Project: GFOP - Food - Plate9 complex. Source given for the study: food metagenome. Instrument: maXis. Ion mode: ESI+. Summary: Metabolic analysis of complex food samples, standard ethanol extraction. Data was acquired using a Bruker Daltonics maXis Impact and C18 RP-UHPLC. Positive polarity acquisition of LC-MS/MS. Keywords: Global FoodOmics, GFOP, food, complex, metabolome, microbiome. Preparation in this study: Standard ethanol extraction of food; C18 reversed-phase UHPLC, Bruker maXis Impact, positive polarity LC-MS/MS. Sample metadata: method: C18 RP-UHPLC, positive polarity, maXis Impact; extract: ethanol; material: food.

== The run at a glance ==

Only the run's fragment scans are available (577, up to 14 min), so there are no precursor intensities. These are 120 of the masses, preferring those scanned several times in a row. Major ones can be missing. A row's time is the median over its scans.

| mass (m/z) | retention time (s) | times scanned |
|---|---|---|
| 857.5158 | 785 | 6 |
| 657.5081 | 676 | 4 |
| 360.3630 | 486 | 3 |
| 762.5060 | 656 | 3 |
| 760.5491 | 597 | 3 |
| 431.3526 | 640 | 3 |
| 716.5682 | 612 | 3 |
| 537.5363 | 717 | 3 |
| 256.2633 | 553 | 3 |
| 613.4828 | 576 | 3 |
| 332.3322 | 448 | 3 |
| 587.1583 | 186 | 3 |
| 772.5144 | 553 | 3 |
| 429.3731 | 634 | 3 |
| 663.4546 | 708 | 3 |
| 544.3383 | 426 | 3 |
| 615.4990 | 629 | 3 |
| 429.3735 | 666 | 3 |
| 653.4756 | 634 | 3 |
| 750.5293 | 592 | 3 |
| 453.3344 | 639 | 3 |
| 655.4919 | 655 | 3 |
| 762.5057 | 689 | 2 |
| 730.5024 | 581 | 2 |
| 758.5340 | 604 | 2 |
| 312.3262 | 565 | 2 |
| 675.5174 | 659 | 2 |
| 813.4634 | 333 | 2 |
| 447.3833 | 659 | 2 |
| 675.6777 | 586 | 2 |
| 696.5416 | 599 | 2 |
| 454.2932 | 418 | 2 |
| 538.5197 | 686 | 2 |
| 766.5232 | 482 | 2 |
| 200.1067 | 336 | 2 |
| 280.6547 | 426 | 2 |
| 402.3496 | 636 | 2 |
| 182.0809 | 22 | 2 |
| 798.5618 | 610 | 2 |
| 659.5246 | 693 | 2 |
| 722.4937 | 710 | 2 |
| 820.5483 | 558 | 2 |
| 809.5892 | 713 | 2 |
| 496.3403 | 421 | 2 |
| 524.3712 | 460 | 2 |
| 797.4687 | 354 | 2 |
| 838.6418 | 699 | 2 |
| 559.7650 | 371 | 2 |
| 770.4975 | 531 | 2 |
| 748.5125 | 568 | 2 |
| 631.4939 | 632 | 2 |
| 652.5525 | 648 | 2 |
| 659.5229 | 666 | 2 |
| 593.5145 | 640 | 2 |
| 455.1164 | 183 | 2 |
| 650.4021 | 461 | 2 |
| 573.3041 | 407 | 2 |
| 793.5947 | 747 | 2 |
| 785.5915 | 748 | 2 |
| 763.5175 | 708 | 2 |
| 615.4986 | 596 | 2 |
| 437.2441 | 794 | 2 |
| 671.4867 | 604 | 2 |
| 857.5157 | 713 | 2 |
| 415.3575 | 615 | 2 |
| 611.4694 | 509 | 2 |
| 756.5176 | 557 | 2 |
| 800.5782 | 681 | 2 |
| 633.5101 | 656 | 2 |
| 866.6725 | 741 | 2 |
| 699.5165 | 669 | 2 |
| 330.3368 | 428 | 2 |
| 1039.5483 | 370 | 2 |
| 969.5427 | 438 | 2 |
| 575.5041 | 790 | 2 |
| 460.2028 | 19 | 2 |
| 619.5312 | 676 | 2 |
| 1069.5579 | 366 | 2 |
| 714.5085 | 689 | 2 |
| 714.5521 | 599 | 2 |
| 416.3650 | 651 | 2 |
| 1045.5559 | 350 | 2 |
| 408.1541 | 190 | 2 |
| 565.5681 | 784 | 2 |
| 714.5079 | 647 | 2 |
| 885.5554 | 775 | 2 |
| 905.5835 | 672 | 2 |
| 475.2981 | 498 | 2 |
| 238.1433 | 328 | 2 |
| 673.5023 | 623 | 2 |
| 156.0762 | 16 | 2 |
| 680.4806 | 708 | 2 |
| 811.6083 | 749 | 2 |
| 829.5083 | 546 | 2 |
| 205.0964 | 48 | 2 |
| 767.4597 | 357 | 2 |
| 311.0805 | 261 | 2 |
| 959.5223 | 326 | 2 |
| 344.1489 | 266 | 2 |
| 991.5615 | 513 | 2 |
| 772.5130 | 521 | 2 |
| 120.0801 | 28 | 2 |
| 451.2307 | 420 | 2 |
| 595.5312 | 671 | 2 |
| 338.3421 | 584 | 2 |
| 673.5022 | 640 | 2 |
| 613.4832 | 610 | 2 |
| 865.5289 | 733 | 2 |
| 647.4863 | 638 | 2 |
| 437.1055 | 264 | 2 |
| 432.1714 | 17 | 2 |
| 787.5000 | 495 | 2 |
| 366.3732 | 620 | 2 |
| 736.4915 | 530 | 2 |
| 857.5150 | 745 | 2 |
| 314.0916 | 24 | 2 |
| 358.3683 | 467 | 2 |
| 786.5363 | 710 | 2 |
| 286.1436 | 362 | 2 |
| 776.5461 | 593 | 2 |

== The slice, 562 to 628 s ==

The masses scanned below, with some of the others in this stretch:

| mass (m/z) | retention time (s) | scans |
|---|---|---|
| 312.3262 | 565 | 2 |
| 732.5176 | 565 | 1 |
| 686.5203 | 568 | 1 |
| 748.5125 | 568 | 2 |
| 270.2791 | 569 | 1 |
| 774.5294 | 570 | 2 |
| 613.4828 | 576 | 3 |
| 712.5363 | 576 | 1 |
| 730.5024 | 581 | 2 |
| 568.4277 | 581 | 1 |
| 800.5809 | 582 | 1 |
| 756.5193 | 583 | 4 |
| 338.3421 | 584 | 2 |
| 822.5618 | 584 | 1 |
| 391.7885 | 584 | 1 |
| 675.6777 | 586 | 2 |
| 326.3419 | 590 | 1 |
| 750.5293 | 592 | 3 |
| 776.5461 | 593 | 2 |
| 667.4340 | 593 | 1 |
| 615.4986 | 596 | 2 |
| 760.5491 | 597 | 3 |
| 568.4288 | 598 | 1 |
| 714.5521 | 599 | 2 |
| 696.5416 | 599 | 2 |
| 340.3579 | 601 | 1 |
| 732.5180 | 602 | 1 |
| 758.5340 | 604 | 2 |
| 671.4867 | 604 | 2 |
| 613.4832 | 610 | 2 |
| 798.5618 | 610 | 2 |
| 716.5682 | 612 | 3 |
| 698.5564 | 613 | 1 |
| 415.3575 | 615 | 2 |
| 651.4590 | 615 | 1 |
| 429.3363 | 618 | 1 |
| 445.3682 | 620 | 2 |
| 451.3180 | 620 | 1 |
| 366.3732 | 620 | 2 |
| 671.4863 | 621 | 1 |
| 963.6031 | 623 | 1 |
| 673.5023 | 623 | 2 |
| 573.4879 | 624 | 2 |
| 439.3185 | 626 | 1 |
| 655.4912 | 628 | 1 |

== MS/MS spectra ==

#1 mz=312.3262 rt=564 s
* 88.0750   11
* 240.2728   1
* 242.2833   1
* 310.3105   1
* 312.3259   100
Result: Ion C20H42NO+, likely [M+H]+ of C20H41NO; structure open. Confidence 0.98.
Assigned peaks: m/z 312.3259 precursor; m/z 242.2833 C16H36N+; m/z 88.0750 C4H10NO+
Candidates for C20H41NO [M+H]+, with the chance of each: N-hexadecylbutanamide, CCCCCCCCCCCCCCCCNC(=O)CCC: 0.15; N-hexadecyl-2-methylpropanamide, CCCCCCCCCCCCCCCCNC(=O)C(C)C: 0.06; 4-hexadecylmorpholine, CCCCCCCCCCCCCCCCN1CCOCC1: 0.04; other: 0.75

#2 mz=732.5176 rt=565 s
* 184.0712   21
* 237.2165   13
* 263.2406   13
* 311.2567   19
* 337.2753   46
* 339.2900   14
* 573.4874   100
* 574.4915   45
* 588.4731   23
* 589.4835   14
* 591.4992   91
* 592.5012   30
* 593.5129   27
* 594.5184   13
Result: Best ion formula, uncertain: C39H75NO9P+. Confidence 0.80. Class: Glycerophospholipids.
Assigned peaks: m/z 593.5129 C37H69O5+; m/z 588.4731 C33H67NO5P+; m/z 573.4874 C37H65O4+; m/z 339.2900 C24H37N+•; m/z 337.2753 C24H35N+•; m/z 311.2567 C19H35O3+

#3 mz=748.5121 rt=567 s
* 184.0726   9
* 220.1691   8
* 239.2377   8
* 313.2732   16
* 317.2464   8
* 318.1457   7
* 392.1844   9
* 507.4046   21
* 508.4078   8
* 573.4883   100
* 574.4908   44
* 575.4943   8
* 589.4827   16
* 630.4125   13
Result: Ion C39H75NO10P+, likely [M+H]+ of C39H74NO10P; structure open. Confidence 0.80. Class: Glycerophospholipids.
Assigned peaks: m/z 630.4125 C33H61NO8P+; m/z 589.4827 C37H65O5+; m/z 573.4883 C37H65O4+; m/z 507.4046 C31H55O5+; m/z 317.2464 C21H33O2+; m/z 313.2732 C19H37O3+; m/z 220.1691 C14H22NO+; m/z 184.0726 C5H15NO4P+

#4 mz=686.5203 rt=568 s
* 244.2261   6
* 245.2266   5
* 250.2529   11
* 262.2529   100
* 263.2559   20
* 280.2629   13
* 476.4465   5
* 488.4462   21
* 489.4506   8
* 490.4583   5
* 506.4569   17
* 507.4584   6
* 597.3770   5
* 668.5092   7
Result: A weak lead: HexCer 32:2;O3, C38H71NO9, [M+H]+. Confidence 0.62.
Assigned peaks: m/z 668.5092 C38H70NO8+; m/z 506.4569 C32H60NO3+; m/z 490.4583 C32H60NO2+; m/z 488.4462 C32H58NO2+; m/z 476.4465 C31H58NO2+; m/z 280.2629 C18H34NO+; m/z 262.2529 C18H32N+; m/z 250.2529 C17H32N+; m/z 245.2266 C18H29+; m/z 244.2261 C14H30NO2+

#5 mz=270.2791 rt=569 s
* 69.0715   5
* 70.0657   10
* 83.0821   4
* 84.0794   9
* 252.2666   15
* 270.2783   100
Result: Ion C17H36NO+, likely [M+H]+ of C17H35NO; structure open. Confidence 0.90.
Assigned peaks: m/z 270.2783 precursor; m/z 252.2666 C17H34N+; m/z 84.0794 C5H10N+; m/z 70.0657 C4H8N+

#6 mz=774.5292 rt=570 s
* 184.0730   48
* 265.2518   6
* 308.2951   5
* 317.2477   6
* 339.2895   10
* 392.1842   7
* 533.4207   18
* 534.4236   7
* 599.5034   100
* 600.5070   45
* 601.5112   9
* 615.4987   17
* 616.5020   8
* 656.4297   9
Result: Ion C41H77NO10P+, likely [M+H]+ of C41H76NO10P; structure open. Confidence 0.82. Class: Glycerophospholipids.
Assigned peaks: m/z 615.4987 C39H67O5+; m/z 599.5034 C39H67O4+; m/z 533.4207 C33H57O5+; m/z 392.1842 C24H26NO4+; m/z 339.2895 C21H39O3+; m/z 317.2477 C21H33O2+; m/z 308.2951 C20H38NO+; m/z 265.2518 C18H33O+; m/z 184.0730 C5H15NO4P+

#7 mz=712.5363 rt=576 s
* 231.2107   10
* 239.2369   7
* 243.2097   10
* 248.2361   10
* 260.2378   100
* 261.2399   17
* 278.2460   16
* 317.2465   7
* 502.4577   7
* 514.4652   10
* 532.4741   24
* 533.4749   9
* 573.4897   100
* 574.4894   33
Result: The ion is C40H74NO9+.

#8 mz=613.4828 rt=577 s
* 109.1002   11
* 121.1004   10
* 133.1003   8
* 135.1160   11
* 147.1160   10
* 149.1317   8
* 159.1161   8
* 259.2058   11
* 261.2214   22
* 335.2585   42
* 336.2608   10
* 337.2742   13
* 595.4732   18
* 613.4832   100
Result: The ion is C39H65O5+. Confidence 1.00. Class: Glycerolipids.
Assigned peaks: m/z 613.4832 precursor; m/z 261.2214 C18H29O+; m/z 259.2058 C18H27O+; m/z 159.1161 C12H15+; m/z 149.1317 C11H17+; m/z 147.1160 C11H15+; m/z 135.1160 C10H15+; m/z 133.1003 C10H13+; m/z 121.1004 C9H13+; m/z 109.1002 C8H13+

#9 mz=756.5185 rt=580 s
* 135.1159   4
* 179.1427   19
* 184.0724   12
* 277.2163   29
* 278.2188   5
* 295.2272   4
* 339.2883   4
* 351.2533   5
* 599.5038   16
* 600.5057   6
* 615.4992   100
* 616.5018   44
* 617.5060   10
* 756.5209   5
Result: Best ion formula, uncertain: C41H75NO9P+. Confidence 0.89. Class: Glycerophospholipids.
Assigned peaks: m/z 756.5209 precursor; m/z 599.5038 C39H67O4+; m/z 277.2163 C18H29O2+; m/z 184.0724 C5H15NO4P+; m/z 179.1427 C12H19O+; m/z 135.1159 C10H15+

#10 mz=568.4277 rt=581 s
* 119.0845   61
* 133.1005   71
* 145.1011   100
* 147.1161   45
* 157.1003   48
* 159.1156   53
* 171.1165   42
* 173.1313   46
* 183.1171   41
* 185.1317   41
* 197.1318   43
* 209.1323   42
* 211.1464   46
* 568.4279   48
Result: Tentative formulas, best first: C36H59NO2P+ 0.09. By mass alone: 173.1313 C13H17+, 171.1165 C13H15+, 159.1156 C12H15+, 157.1003 C12H13+, 147.1161 C11H15+, 145.1011 C11H13+, 133.1005 C10H13+, 119.0845 C9H11+.

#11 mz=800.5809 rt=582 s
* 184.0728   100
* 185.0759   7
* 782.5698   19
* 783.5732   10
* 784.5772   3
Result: Probably PC 36:3;O, C44H82NO9P, as [M+H]+. Confidence 0.86.
Assigned peaks: m/z 783.5732 C44H82NO8P+•; m/z 782.5698 C44H81NO8P+; m/z 184.0728 C5H15NO4P+

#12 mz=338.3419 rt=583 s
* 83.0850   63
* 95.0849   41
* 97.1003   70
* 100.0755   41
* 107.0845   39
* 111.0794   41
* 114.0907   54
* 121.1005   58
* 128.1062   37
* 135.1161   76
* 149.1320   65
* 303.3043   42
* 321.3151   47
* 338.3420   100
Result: The ion is C22H44NO+. Confidence 1.00. Class: Fatty Acyls.
Assigned peaks: m/z 338.3420 precursor; m/z 321.3151 C22H41O+; m/z 303.3043 C22H39+; m/z 149.1320 C11H17+; m/z 135.1161 C10H15+; m/z 128.1062 C7H14NO+; m/z 121.1005 C9H13+; m/z 114.0907 C6H12NO+; m/z 111.0794 C7H11O+; m/z 107.0845 C8H11+; m/z 100.0755 C5H10NO+; m/z 97.1003 C7H13+; m/z 95.0849 C7H11+; m/z 83.0850 C6H11+

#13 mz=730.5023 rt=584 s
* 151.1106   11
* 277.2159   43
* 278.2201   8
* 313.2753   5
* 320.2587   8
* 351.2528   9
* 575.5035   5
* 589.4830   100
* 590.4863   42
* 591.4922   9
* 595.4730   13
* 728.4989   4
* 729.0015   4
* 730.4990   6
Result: Ion C39H73NO9P+, likely [M+H]+ of C39H72NO9P; structure open. Confidence 0.93. Class: Glycerophospholipids.
Assigned peaks: m/z 730.4990 precursor; m/z 589.4830 C37H65O5+; m/z 575.5035 C37H67O4+; m/z 351.2528 C21H35O4+; m/z 320.2587 C20H34NO2+; m/z 277.2159 C18H29O2+; m/z 151.1106 C10H15O+

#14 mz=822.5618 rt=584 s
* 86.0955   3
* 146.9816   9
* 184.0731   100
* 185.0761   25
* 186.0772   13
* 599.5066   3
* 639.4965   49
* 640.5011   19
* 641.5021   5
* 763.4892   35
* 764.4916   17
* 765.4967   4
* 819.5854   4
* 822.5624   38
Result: Elutes with scan 11, and together they fit one molecule, C44H82NO9P, as [M+H]+ there and [M+Na]+ here. That would make the ion C44H82NNaO9P+.
Assigned peaks: m/z 822.5624 precursor; m/z 763.4892 C41H73NaO9P+; m/z 146.9816 C2H5NaO4P+

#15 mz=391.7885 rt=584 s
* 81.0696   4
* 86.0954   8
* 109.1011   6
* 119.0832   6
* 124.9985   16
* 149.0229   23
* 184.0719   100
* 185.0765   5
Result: By mass alone: 109.1011 C8H13+, 86.0954 C5H12N+.

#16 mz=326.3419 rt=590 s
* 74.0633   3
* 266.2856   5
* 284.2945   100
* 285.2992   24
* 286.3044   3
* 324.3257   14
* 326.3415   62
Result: Ion C21H44NO+, likely [M+H]+ of C21H43NO; structure open. Confidence 0.97. Class: Fatty Acyls.
Assigned peaks: m/z 326.3415 precursor; m/z 284.2945 C18H38NO+
Candidates for C21H43NO [M+H]+, with the chance of each: N-propan-2-yloctadecanamide, CCCCCCCCCCCCCCCCCC(=O)NC(C)C: 0.33; 16-methyl-N-propan-2-ylheptadecanamide, CC(C)CCCCCCCCCCCCCCC(=O)NC(C)C: 0.03; other: 0.64

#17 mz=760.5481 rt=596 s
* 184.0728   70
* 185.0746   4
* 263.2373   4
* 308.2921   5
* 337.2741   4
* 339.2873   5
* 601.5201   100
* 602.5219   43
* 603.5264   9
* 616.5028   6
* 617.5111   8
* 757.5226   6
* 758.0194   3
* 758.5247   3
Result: Best ion formula, uncertain: C41H79NO9P+. Confidence 0.76. Class: Glycerophospholipids.
Assigned peaks: m/z 617.5111 C39H69O5+; m/z 616.5028 C35H71NO5P+; m/z 339.2873 C21H39O3+; m/z 308.2921 C20H38NO+; m/z 184.0728 C5H15NO4P+

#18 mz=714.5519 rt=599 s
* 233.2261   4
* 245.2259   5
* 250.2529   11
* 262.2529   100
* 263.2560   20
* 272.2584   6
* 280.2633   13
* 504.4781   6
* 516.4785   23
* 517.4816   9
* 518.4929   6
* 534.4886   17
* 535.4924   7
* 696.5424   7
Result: A weak lead: HexCer 34:2;O3, C40H75NO9, [M+H]+. Confidence 0.53.
Assigned peaks: m/z 534.4886 C34H64NO3+; m/z 518.4929 C34H64NO2+; m/z 280.2633 C18H34NO+; m/z 272.2584 C16H34NO2+; m/z 262.2529 C18H32N+; m/z 250.2529 C17H32N+; m/z 245.2259 C18H29+

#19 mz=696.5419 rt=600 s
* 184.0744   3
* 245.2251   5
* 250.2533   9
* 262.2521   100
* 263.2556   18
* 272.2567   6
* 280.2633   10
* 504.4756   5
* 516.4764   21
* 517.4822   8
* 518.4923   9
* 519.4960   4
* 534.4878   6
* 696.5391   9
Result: Appears at about the same time as scan 18, and the two masses fit one molecule, C40H75NO9, as [M+H]+ there and [M+H-H2O]+ here. The ion is then C40H74NO8+.
Assigned peaks: m/z 696.5391 precursor; m/z 534.4878 C34H64NO3+; m/z 518.4923 C34H64NO2+; m/z 516.4764 C34H62NO2+; m/z 504.4756 C33H62NO2+; m/z 280.2633 C18H34NO+; m/z 272.2567 C16H34NO2+; m/z 262.2521 C18H32N+; m/z 245.2251 C18H29+

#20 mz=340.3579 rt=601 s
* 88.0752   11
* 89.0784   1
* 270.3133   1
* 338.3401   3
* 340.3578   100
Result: Ion C22H46NO+, likely [M+H]+ of C22H45NO; structure open. Confidence 0.98.
Assigned peaks: m/z 340.3578 precursor; m/z 270.3133 C18H40N+; m/z 88.0752 C4H10NO+
Candidates for C22H45NO [M+H]+, with the chance of each: N-octadecylbutanamide, CCCCCCCCCCCCCCCCCCNC(=O)CCC: 0.11; 4-octadecylmorpholine, CCCCCCCCCCCCCCCCCCN1CCOCC1: 0.06; 2-methyl-N-octadecylpropanamide, CCCCCCCCCCCCCCCCCCNC(=O)C(C)C: 0.03; other: 0.80

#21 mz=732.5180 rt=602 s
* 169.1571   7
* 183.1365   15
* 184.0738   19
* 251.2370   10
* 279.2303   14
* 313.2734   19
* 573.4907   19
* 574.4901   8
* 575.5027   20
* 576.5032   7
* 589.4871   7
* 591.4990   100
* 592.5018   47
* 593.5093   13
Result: The ion is C39H75NO9P+. Confidence 0.97. Class: Glycerophospholipids.
Assigned peaks: m/z 593.5093 C37H69O5+; m/z 591.4990 C37H67O5+; m/z 575.5027 C37H67O4+; m/z 574.4901 C33H69NO4P+; m/z 313.2734 C19H37O3+; m/z 279.2303 C18H31O2+; m/z 251.2370 C17H31O+; m/z 183.1365 C11H19O2+; m/z 169.1571 C11H21O+

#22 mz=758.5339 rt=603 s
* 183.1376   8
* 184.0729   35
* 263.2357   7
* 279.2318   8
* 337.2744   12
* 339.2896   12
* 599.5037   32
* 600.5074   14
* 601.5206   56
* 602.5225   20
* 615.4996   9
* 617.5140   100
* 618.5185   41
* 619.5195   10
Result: The ion is C41H77NO9P+. Confidence 0.98.
Assigned peaks: m/z 617.5140 C39H69O5+; m/z 599.5037 C39H67O4+; m/z 279.2318 C18H31O2+; m/z 263.2357 C18H31O+; m/z 184.0729 C5H15NO4P+; m/z 183.1376 C11H19O2+

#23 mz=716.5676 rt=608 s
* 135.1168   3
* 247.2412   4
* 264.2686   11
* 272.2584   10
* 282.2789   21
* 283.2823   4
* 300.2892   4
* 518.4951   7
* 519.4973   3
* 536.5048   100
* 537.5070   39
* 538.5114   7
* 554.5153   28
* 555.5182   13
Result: The ion is C40H78NO9+.

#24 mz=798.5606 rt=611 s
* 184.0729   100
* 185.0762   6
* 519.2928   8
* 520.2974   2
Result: Ion C44H81NO9P+, likely [M+H]+ of C44H80NO9P; structure open. Confidence 0.82. Class: Glycerophospholipids.
Assigned peaks: m/z 184.0729 C5H15NO4P+

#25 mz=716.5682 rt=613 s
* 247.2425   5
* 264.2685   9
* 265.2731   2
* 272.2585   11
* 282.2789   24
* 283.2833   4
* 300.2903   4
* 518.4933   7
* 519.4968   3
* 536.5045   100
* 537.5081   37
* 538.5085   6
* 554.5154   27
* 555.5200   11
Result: The ion is C40H78NO9+.

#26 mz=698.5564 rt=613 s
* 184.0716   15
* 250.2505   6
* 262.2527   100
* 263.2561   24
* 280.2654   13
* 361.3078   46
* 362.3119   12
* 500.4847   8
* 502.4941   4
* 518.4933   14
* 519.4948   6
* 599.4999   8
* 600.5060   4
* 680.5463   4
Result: Ion C40H76NO8+, likely [M+H]+ of C40H75NO8; structure open. Confidence 0.95. Class: Sphingolipids.
Assigned peaks: m/z 680.5463 C40H74NO7+; m/z 599.4999 C39H67O4+; m/z 518.4933 C34H64NO2+; m/z 361.3078 C24H41O2+; m/z 262.2527 C18H32N+; m/z 250.2505 C17H32N+

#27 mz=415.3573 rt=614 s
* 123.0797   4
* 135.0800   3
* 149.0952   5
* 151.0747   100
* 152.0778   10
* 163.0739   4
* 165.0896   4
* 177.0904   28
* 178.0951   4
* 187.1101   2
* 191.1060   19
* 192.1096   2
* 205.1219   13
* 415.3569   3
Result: Best ion formula, uncertain: C28H47O2+. Confidence 0.87.
Assigned peaks: m/z 415.3569 precursor; m/z 205.1219 C13H17O2+; m/z 191.1060 C12H15O2+; m/z 177.0904 C11H13O2+; m/z 151.0747 C9H11O2+; m/z 149.0952 C10H13O+; m/z 123.0797 C8H11O+
Candidates for C28H46O2 [M+H]+, with the chance of each: CC(C)=CCCC(C)CCCC(C)CCCC1(C)CCc2cc(O)c(C)c(C)c2O1: 0.22; CC(C)=CCCC(C)CCCC(C)CCCC1(C)CCc2c(C)c(O)cc(C)c2O1: 0.13; other: 0.65

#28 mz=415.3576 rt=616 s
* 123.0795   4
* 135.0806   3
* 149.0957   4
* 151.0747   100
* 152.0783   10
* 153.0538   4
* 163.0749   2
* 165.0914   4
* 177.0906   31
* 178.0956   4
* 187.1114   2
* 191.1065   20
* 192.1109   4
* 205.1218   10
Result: Best ion formula, uncertain: C28H47O2+. Confidence 0.87. Class: Prenol lipids.
Assigned peaks: m/z 205.1218 C13H17O2+; m/z 191.1065 C12H15O2+; m/z 177.0906 C11H13O2+; m/z 151.0747 C9H11O2+; m/z 149.0957 C10H13O+; m/z 123.0795 C8H11O+
Candidates for C28H46O2 [M+H]+, with the chance of each: CC(C)=CCCC(C)CCCC(C)CCCC1(C)CCc2cc(O)c(C)c(C)c2O1: 0.22; CC(C)=CCCC(C)CCCC(C)CCCC1(C)CCc2c(C)c(O)cc(C)c2O1: 0.13; other: 0.65

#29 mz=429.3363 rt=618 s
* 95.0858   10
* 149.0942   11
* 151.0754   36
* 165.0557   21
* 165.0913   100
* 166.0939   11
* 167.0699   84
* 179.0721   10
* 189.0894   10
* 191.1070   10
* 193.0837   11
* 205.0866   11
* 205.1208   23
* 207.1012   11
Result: By mass alone: 151.0754 C9H11O2+, 95.0858 C7H11+.

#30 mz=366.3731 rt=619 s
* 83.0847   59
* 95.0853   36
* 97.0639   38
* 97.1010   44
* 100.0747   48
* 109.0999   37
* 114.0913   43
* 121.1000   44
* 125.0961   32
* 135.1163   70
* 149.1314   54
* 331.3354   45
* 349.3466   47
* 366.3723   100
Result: A weak lead: FA 24:1 amide, C24H47NO, [M+H]+. Confidence 0.53.
Assigned peaks: m/z 366.3723 precursor; m/z 349.3466 C24H45O+; m/z 331.3354 C24H43+; m/z 149.1314 C11H17+; m/z 135.1163 C10H15+; m/z 125.0961 C8H13O+; m/z 121.1000 C9H13+; m/z 114.0913 C6H12NO+; m/z 109.0999 C8H13+; m/z 100.0747 C5H10NO+; m/z 97.1010 C7H13+; m/z 97.0639 C6H9O+; m/z 95.0853 C7H11+; m/z 83.0847 C6H11+

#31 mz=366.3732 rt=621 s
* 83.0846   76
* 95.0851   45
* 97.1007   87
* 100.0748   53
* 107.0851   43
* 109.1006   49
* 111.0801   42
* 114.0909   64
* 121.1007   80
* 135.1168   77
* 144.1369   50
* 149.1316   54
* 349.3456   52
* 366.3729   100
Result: A weak lead: FA 24:1 amide, C24H47NO, [M+H]+. Confidence 0.54.
Assigned peaks: m/z 366.3729 precursor; m/z 349.3456 C24H45O+; m/z 149.1316 C11H17+; m/z 144.1369 C8H18NO+; m/z 135.1168 C10H15+; m/z 121.1007 C9H13+; m/z 114.0909 C6H12NO+; m/z 111.0801 C7H11O+; m/z 109.1006 C8H13+; m/z 107.0851 C8H11+; m/z 100.0748 C5H10NO+; m/z 97.1007 C7H13+; m/z 95.0851 C7H11+; m/z 83.0846 C6H11+

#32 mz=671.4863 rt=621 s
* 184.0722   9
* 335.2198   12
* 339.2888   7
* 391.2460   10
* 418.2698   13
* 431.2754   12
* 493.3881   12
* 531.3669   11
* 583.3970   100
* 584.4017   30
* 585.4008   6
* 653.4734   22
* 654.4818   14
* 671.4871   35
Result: Best ion formula, uncertain: C39H68NaO7+.
Assigned peaks: m/z 671.4871 precursor; m/z 654.4818 C39H67NaO6+•; m/z 653.4734 C39H66NaO6+; m/z 583.3970 C34H56NaO6+; m/z 531.3669 C32H51O6+; m/z 493.3881 C30H53O5+; m/z 418.2698 C25H38O5+•; m/z 391.2460 C23H35O5+; m/z 339.2888 C21H39O3+; m/z 335.2198 C20H31O4+

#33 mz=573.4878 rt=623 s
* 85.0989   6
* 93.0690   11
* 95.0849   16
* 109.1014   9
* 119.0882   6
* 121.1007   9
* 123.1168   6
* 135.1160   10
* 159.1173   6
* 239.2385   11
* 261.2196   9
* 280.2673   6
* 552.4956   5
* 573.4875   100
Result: Best ion formula, uncertain: C37H65O4+.

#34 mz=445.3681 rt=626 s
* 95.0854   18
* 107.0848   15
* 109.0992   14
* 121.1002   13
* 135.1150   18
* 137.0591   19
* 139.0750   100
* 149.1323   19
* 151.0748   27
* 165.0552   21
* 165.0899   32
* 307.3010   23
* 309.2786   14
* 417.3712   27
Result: The ion is C29H49O3+. Confidence 0.99.
Assigned peaks: m/z 417.3712 C28H49O2+; m/z 309.2786 C20H37O2+; m/z 165.0899 C10H13O2+; m/z 151.0748 C9H11O2+; m/z 149.1323 C11H17+; m/z 139.0750 C8H11O2+; m/z 137.0591 C8H9O2+; m/z 121.1002 C9H13+; m/z 107.0848 C8H11+; m/z 95.0854 C7H11+

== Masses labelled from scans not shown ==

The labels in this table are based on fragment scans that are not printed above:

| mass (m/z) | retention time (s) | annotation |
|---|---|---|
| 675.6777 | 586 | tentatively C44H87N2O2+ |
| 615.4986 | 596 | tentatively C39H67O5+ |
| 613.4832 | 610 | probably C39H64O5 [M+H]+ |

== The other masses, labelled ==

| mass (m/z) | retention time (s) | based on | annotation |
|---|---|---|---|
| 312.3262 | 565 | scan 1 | probably C20H41NO [M+H]+ |
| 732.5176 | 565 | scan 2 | tentatively C39H75NO9P+ |
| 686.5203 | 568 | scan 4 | tentatively HexCer 32:2;O3, C38H71NO9 [M+H]+ |
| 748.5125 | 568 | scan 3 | probably C39H74NO10P [M+H]+ |
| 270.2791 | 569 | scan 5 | probably C17H35NO [M+H]+ |
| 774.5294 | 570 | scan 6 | probably C41H76NO10P [M+H]+ |
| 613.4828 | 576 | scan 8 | C39H65O5+ |
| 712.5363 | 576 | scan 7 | probably C40H74NO9+ |
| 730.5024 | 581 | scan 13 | probably C39H72NO9P [M+H]+ |
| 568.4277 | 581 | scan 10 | unlabelled |
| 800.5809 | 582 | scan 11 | likely PC 36:3;O, C44H82NO9P [M+H]+ |
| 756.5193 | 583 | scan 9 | tentatively C41H75NO9P+ |
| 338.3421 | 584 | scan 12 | C22H44NO+ |
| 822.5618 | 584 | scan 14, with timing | probably [M+Na]+ of the molecule that gives 800.5809 (likely PC 36:3;O) |
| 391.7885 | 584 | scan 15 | unlabelled |
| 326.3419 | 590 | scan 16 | probably C21H43NO [M+H]+ |
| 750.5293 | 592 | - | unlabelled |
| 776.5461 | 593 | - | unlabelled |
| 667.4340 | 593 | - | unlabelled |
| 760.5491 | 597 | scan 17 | tentatively C41H79NO9P+ |
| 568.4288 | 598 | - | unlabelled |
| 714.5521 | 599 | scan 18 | tentatively HexCer 34:2;O3, C40H75NO9 [M+H]+ |
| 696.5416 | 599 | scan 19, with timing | probably [M+H-H2O]+ of the molecule that gives 714.5521 (tentatively HexCer 34:2;O3) |
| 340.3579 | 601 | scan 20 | probably C22H45NO [M+H]+ |
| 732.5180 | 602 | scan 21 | C39H75NO9P+ |
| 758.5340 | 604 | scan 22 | C41H77NO9P+ |
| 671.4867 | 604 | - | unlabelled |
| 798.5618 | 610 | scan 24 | probably C44H80NO9P [M+H]+ |
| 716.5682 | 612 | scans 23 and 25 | probably C40H78NO9+ |
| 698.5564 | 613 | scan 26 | probably C40H75NO8 [M+H]+ |
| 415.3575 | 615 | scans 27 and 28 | tentatively C28H47O2+ |
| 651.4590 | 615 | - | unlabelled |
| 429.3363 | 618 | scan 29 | unlabelled |
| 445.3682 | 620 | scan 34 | C29H49O3+ |
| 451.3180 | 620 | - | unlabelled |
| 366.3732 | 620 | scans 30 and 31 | tentatively FA 24:1 amide, C24H47NO [M+H]+, usually a lab contaminant |
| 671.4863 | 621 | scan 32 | tentatively C39H68NaO7+ |
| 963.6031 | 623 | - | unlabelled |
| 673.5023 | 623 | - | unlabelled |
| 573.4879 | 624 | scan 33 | tentatively C37H65O4+ |
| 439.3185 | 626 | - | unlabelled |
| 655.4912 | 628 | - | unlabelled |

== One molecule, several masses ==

- At 582 s, 2 masses probably come from one molecule, likely PC 36:3;O (C44H82NO9P): 800.5809 [M+H]+ and 822.5618 [M+Na]+.
- At 599 s, 2 masses probably come from one molecule, tentatively HexCer 34:2;O3 (C40H75NO9): 714.5521 [M+H]+ and 696.5416 [M+H-H2O]+.